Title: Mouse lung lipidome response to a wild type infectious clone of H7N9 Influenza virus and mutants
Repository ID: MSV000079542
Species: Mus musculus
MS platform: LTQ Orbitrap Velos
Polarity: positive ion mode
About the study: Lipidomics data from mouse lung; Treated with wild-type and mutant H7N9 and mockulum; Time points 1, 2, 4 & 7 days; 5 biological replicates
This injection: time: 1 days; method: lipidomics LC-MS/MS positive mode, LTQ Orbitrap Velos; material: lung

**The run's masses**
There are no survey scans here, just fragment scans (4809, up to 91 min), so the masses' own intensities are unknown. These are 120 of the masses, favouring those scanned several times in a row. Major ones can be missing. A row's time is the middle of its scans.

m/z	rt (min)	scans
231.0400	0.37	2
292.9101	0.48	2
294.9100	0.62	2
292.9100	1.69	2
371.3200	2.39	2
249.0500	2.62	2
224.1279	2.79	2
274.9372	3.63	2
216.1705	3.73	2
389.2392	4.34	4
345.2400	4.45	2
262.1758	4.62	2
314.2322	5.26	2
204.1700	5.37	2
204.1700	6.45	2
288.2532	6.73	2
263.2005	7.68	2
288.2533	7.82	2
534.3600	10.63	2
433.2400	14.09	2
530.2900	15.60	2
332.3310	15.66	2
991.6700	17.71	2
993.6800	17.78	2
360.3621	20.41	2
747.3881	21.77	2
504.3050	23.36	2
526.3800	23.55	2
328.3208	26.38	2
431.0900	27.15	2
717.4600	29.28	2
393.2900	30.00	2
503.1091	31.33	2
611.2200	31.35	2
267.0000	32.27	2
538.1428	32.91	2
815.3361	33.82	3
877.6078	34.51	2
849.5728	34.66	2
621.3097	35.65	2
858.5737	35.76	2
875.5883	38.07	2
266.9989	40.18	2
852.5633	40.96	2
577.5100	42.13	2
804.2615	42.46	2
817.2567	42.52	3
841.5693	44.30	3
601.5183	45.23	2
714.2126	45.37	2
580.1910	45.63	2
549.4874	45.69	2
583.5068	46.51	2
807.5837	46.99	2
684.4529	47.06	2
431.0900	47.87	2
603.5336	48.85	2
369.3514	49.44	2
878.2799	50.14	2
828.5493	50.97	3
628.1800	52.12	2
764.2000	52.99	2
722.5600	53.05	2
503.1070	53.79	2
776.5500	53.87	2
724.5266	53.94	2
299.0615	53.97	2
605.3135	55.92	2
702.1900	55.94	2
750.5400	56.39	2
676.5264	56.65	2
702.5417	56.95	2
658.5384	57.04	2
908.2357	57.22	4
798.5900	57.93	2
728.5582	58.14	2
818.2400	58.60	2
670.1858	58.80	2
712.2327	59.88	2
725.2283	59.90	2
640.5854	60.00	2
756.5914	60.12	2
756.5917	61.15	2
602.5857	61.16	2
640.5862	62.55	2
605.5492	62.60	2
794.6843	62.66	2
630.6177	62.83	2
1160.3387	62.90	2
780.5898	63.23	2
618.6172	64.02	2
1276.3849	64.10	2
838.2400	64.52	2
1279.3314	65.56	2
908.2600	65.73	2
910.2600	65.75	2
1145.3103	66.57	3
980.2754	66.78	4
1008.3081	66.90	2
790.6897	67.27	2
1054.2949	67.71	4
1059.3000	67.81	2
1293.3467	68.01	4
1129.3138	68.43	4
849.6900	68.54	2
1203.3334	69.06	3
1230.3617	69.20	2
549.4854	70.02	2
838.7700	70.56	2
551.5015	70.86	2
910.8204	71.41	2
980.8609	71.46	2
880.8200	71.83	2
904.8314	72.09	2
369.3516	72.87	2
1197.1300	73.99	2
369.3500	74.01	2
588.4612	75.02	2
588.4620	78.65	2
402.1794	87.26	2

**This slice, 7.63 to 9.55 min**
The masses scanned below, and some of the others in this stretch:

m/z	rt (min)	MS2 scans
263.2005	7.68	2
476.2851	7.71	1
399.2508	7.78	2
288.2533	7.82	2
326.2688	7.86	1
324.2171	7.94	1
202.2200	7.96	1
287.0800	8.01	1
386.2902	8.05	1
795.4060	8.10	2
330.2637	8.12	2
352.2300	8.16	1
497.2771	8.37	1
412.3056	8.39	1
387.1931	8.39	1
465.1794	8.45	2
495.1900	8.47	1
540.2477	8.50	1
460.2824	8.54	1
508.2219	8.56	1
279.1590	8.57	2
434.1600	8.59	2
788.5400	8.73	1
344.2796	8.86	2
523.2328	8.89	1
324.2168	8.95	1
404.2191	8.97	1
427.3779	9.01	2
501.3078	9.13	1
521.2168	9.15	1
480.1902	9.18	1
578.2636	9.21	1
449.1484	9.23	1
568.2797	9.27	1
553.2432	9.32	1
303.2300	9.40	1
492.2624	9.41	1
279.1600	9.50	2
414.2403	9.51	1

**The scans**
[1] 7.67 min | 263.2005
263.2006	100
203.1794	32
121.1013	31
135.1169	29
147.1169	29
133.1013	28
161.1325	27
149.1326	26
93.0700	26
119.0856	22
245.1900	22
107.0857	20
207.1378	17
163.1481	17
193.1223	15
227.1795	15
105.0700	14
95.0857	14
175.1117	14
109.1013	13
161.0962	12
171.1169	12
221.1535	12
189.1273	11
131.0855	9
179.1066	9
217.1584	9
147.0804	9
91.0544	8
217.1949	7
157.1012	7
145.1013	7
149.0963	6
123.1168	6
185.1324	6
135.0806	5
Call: Ion formula C17H27O2+; adduct and structure open. (p = 1.00).
Fragment ions:
- 91.0544 = C7H7+
- 93.0700 = C7H9+
- 95.0857 = C7H11+
- 105.0700 = C8H9+
- 107.0857 = C8H11+
- 109.1013 = C8H13+
- 119.0856 = C9H11+
- 121.1013 = C9H13+
- 123.1168 = C9H15+
- 131.0855 = C10H11+
- 133.1013 = C10H13+
- 135.0806 = C9H11O+
- 135.1169 = C10H15+
- 145.1013 = C11H13+
- 147.0804 = C10H11O+
- 147.1169 = C11H15+
- 149.0963 = C10H13O+
- 149.1326 = C11H17+
- 161.0962 = C11H13O+
- 161.1325 = C12H17+
- 163.1481 = C12H19+
- 175.1117 = C12H15O+ (C5H12O lost)
- 179.1066 = C11H15O2+ (C6H12 lost)
- 185.1324 = C14H17+
- 189.1273 = C13H17O+ (C4H10O lost)
- 193.1223 = C12H17O2+ (C5H10 lost)
- 203.1794 = C15H23+ (C2H4O2 lost)
- 207.1378 = C13H19O2+ (C4H8 lost)
- 217.1584 = C15H21O+ (C2H6O lost)
- 217.1949 = C16H25+ (CH2O2 lost)
- 221.1535 = C14H21O2+ (C3H6 lost)
- 227.1795 = C17H23+ (2 H2O lost)
- 245.1900 = C17H25O+ (H2O lost)
- 263.2006 = C17H27O2+ precursor

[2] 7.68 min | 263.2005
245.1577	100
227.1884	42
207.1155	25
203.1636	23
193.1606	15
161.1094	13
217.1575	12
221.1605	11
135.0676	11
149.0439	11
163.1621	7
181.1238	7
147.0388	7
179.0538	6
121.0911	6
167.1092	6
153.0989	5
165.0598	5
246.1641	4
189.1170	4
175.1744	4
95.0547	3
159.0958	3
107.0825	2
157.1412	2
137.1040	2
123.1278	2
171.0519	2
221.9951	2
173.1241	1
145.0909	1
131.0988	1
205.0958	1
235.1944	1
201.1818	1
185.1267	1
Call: Ion formula C17H27O2+; adduct and structure open. This scan alone may not settle the call. Some main peaks are unassigned, so the spectrum may be mixed.

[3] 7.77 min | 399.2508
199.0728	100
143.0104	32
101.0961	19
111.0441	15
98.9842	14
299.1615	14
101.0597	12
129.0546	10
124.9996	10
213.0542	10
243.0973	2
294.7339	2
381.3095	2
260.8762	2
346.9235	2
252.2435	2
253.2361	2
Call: [M+H]+ of C18H39O7P; probably Tri(butoxyethyl)phosphate, CCCCOCCOP(=O)(OCCOCCCC)OCCOCCCC or a near isomer. (p = 0.88). Class: Organic phosphoric acids and derivatives.
Fragment ions:
- 98.9842 = H4O4P+
- 101.0597 = C5H9O2+
- 101.0961 = C6H13O+
- 111.0441 = C6H7O2+
- 124.9996 = C2H6O4P+
- 129.0546 = C6H9O3+
- 143.0104 = C2H8O5P+
- 199.0728 = C6H16O5P+
- 299.1615 = C12H28O6P+
Chance of each structure for C18H39O7P [M+H]+:
- Tri(butoxyethyl)phosphate, CCCCOCCOP(=O)(OCCOCCCC)OCCOCCCC (0.45)
- not listed (0.55)

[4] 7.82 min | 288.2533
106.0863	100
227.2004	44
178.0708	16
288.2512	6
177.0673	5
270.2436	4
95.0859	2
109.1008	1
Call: [M+H]+ of C16H33NO3; probably Lauryl diethanolamide, CCCCCCCCCCCC(=O)N(CCO)CCO or a near isomer. (p = 0.83). Class: Fatty Acyls.
Fragment ions:
- 106.0863 = C4H12NO2+
- 227.2004 = C14H27O2+ (C2H7NO lost)
- 270.2436 = C16H32NO2+ (H2O lost)
- 288.2512 = C16H34NO3+ precursor
Chance of each structure for C16H33NO3 [M+H]+:
- Lauryl diethanolamide, CCCCCCCCCCCC(=O)N(CCO)CCO (0.43)
- not listed (0.57)

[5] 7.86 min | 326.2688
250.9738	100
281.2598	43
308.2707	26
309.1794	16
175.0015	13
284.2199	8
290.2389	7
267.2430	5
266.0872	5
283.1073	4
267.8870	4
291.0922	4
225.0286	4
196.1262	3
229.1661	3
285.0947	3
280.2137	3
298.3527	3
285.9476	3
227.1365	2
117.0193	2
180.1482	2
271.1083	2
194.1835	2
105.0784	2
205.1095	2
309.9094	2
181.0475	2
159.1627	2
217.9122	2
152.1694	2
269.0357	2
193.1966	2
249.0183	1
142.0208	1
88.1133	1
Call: Ion formula probably C19H36NO3+. Another ion of the same compound would help confirm this. Some main peaks are unassigned, so the spectrum may be mixed.

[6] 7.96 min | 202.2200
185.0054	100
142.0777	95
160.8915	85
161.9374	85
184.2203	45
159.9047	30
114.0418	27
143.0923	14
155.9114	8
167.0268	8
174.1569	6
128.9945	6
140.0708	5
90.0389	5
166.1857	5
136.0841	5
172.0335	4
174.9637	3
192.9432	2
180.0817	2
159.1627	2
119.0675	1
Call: Not annotated.

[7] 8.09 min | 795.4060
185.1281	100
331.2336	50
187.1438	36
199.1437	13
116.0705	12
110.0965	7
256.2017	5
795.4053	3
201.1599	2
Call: By mass alone: 116.0705 C5H10NO2+, 110.0965 C7H12N+.

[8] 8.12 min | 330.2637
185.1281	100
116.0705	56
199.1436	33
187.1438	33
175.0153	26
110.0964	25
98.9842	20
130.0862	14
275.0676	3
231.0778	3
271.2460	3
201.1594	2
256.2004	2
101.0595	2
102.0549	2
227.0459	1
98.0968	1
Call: Ion formula probably C18H36NO4+. Some main peaks are unassigned, so the spectrum may be mixed.

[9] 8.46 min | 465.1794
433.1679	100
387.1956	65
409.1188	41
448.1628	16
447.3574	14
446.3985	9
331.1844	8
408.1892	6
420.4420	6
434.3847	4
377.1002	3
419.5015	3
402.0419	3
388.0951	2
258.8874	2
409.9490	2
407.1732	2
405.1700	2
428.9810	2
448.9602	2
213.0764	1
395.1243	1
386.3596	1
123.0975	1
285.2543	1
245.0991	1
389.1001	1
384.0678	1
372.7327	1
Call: Precursor loses C4H8 to 409.1188. Ranked ion formulas (unconfirmed): C21H29N4O6S+, score 0.10.

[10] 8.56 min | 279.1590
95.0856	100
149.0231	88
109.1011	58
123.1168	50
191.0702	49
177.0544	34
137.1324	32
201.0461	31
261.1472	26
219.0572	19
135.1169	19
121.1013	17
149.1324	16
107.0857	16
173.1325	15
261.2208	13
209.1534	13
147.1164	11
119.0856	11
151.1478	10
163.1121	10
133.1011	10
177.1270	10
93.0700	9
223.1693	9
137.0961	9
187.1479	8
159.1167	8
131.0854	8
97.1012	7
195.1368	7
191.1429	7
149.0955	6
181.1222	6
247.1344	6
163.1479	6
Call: C16H23O4+; most likely C16H22O4 as [M+H]+. No structure assigned. (p = 0.92).
Fragment ions:
- 93.0700 = C7H9+
- 95.0856 = C7H11+
- 97.1012 = C7H13+
- 107.0857 = C8H11+
- 109.1011 = C8H13+
- 119.0856 = C9H11+
- 121.1013 = C9H13+
- 123.1168 = C9H15+
- 131.0854 = C10H11+
- 133.1011 = C10H13+
- 135.1169 = C10H15+
- 137.0961 = C9H13O+
- 137.1324 = C10H17+
- 147.1164 = C11H15+
- 149.0231 = C8H5O3+
- 149.0955 = C10H13O+
- 149.1324 = C11H17+
- 151.1478 = C11H19+
- 159.1167 = C12H15+
- 163.1121 = C11H15O+
- 163.1479 = C12H19+
- 173.1325 = C13H17+
- 177.0544 = C10H9O3+
- 177.1270 = C12H17O+
- 181.1222 = C11H17O2+ (C5H6O2 lost)
- 187.1479 = C14H19+ (C2H4O4 lost)
- 191.0702 = C11H11O3+ (C5H12O lost)
- 191.1429 = C13H19O+ (C3H4O3 lost)
- 209.1534 = C13H21O2+ (C3H2O2 lost)
- 223.1693 = C14H23O2+ (C2O2 lost)
- 261.1472 = C16H21O3+ (H2O lost)

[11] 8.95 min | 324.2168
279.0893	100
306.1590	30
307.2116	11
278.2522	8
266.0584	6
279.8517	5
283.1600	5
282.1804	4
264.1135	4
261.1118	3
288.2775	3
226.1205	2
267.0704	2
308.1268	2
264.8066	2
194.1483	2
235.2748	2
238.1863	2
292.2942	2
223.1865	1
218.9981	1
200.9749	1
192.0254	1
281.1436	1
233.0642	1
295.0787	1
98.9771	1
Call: Ion formula probably C18H30NO4+. Some main peaks are unassigned, so the spectrum may be mixed.

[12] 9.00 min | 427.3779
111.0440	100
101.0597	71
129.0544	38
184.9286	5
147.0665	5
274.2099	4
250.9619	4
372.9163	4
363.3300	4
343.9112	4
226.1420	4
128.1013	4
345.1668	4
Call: C26H51O4+; most likely C26H50O4 as [M+H]+. No structure assigned. (p = 0.98).
Fragment ions:
- 101.0597 = C5H9O2+
- 111.0440 = C6H7O2+
- 129.0544 = C6H9O3+
Chance of each structure for C26H50O4 [M+H]+:
- bis(8-methylnonyl) hexanedioate, CC(C)CCCCCCCOC(=O)CCCCC(=O)OCCCCCCCC(C)C (0.21)
- didecyl hexanedioate, CCCCCCCCCCOC(=O)CCCCC(=O)OCCCCCCCCCC (0.08)
- bis(5-methyl-2-propan-2-ylhexyl) hexanedioate, CC(C)CCC(COC(=O)CCCCC(=O)OCC(CCC(C)C)C(C)C)C(C)C (0.03)
- not listed (0.68)

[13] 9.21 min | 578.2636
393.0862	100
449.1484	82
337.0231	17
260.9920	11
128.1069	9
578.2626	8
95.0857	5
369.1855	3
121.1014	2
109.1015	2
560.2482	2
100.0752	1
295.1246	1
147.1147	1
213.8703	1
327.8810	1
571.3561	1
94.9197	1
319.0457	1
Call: Unassigned.

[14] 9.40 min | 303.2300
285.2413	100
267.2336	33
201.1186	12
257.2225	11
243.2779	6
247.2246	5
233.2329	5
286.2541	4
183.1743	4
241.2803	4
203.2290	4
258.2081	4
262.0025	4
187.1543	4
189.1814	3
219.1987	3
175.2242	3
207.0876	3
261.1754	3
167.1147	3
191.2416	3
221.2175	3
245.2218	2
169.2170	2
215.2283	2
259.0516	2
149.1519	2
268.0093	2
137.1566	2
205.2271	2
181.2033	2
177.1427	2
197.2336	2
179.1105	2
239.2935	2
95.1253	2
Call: Ion formula probably C20H31O2+. This scan alone may not settle the call. Some main peaks are unassigned, so the spectrum may be mixed.

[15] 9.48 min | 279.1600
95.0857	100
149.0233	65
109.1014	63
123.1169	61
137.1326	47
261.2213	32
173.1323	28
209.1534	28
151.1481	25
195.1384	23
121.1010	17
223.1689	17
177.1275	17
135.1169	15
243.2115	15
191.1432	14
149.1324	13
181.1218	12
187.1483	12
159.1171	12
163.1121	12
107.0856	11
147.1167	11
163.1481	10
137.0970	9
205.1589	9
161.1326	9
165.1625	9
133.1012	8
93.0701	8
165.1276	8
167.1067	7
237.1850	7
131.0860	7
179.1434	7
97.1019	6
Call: C16H23O4+; most likely C16H22O4 as [M+H]+. No structure assigned. (p = 0.94). Class: Benzene and substituted derivatives.
Fragment ions:
- 93.0701 = C7H9+
- 95.0857 = C7H11+
- 97.1019 = C7H13+
- 107.0856 = C8H11+
- 109.1014 = C8H13+
- 121.1010 = C9H13+
- 123.1169 = C9H15+
- 131.0860 = C10H11+
- 133.1012 = C10H13+
- 135.1169 = C10H15+
- 137.0970 = C9H13O+
- 137.1326 = C10H17+
- 147.1167 = C11H15+
- 149.0233 = C8H5O3+
- 149.1324 = C11H17+
- 151.1481 = C11H19+
- 159.1171 = C12H15+
- 161.1326 = C12H17+
- 163.1121 = C11H15O+
- 163.1481 = C12H19+
- 165.1276 = C11H17O+
- 167.1067 = C10H15O2+
- 173.1323 = C13H17+
- 177.1275 = C12H17O+
- 179.1434 = C12H19O+
- 181.1218 = C11H17O2+ (C5H6O2 lost)
- 187.1483 = C14H19+ (C2H4O4 lost)
- 191.1432 = C13H19O+ (C3H4O3 lost)
- 195.1384 = C12H19O2+ (C4H4O2 lost)
- 205.1589 = C14H21O+ (C2H2O3 lost)
- 209.1534 = C13H21O2+ (C3H2O2 lost)
- 223.1689 = C14H23O2+ (C2O2 lost)

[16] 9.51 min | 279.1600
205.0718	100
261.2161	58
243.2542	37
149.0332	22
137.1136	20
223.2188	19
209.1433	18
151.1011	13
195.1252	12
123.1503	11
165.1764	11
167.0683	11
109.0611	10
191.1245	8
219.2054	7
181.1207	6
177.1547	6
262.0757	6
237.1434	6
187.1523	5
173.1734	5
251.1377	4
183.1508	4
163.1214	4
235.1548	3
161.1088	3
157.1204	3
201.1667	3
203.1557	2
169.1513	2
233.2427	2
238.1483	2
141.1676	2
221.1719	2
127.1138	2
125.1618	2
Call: Ion formula probably C16H23O4+. This scan alone may not settle the call. Some main peaks are unassigned, so the spectrum may be mixed.

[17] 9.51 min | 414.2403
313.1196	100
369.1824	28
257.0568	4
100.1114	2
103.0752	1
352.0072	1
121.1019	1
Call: Precursor loses C2H7N to 369.1824. Ranked ion formulas (unconfirmed): C21H37NO5P+, score 0.17.

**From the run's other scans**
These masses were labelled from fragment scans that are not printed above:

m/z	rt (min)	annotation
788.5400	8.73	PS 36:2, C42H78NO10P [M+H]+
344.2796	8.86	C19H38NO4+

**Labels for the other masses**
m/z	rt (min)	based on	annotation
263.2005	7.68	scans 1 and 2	C17H27O2+
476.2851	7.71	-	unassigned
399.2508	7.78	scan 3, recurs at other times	likely Tri(butoxyethyl)phosphate or an isomer, C18H39O7P [M+H]+, usually a lab contaminant (perhaps background, or a peak's tail)
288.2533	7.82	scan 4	likely Lauryl diethanolamide or an isomer, C16H33NO3 [M+H]+, usually a lab contaminant
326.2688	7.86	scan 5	tentatively C19H36NO3+ (the spectrum may be mixed)
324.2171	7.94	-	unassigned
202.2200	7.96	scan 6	unassigned
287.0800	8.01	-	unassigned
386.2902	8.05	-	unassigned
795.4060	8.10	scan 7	unassigned
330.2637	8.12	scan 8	tentatively C18H36NO4+ (the spectrum may be mixed)
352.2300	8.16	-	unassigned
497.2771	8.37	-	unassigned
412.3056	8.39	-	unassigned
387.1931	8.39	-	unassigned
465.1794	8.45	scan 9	unassigned
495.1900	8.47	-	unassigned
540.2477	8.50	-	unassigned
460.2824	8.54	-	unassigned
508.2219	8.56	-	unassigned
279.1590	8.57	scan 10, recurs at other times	probably C16H22O4 [M+H]+ (perhaps background, or a peak's tail)
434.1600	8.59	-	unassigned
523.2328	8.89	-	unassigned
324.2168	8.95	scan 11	tentatively C18H30NO4+ (the spectrum may be mixed)
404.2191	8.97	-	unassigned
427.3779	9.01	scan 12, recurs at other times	probably C26H50O4 [M+H]+ (perhaps background, or a peak's tail)
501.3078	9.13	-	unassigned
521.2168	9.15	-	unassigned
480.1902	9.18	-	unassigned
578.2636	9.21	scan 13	unassigned
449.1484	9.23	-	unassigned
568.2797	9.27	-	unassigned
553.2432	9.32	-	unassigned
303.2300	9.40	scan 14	tentatively C20H31O2+ (the spectrum may be mixed)
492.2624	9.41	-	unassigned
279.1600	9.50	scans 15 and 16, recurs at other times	probably C16H22O4 [M+H]+ (perhaps background, or a peak's tail)
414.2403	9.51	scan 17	unassigned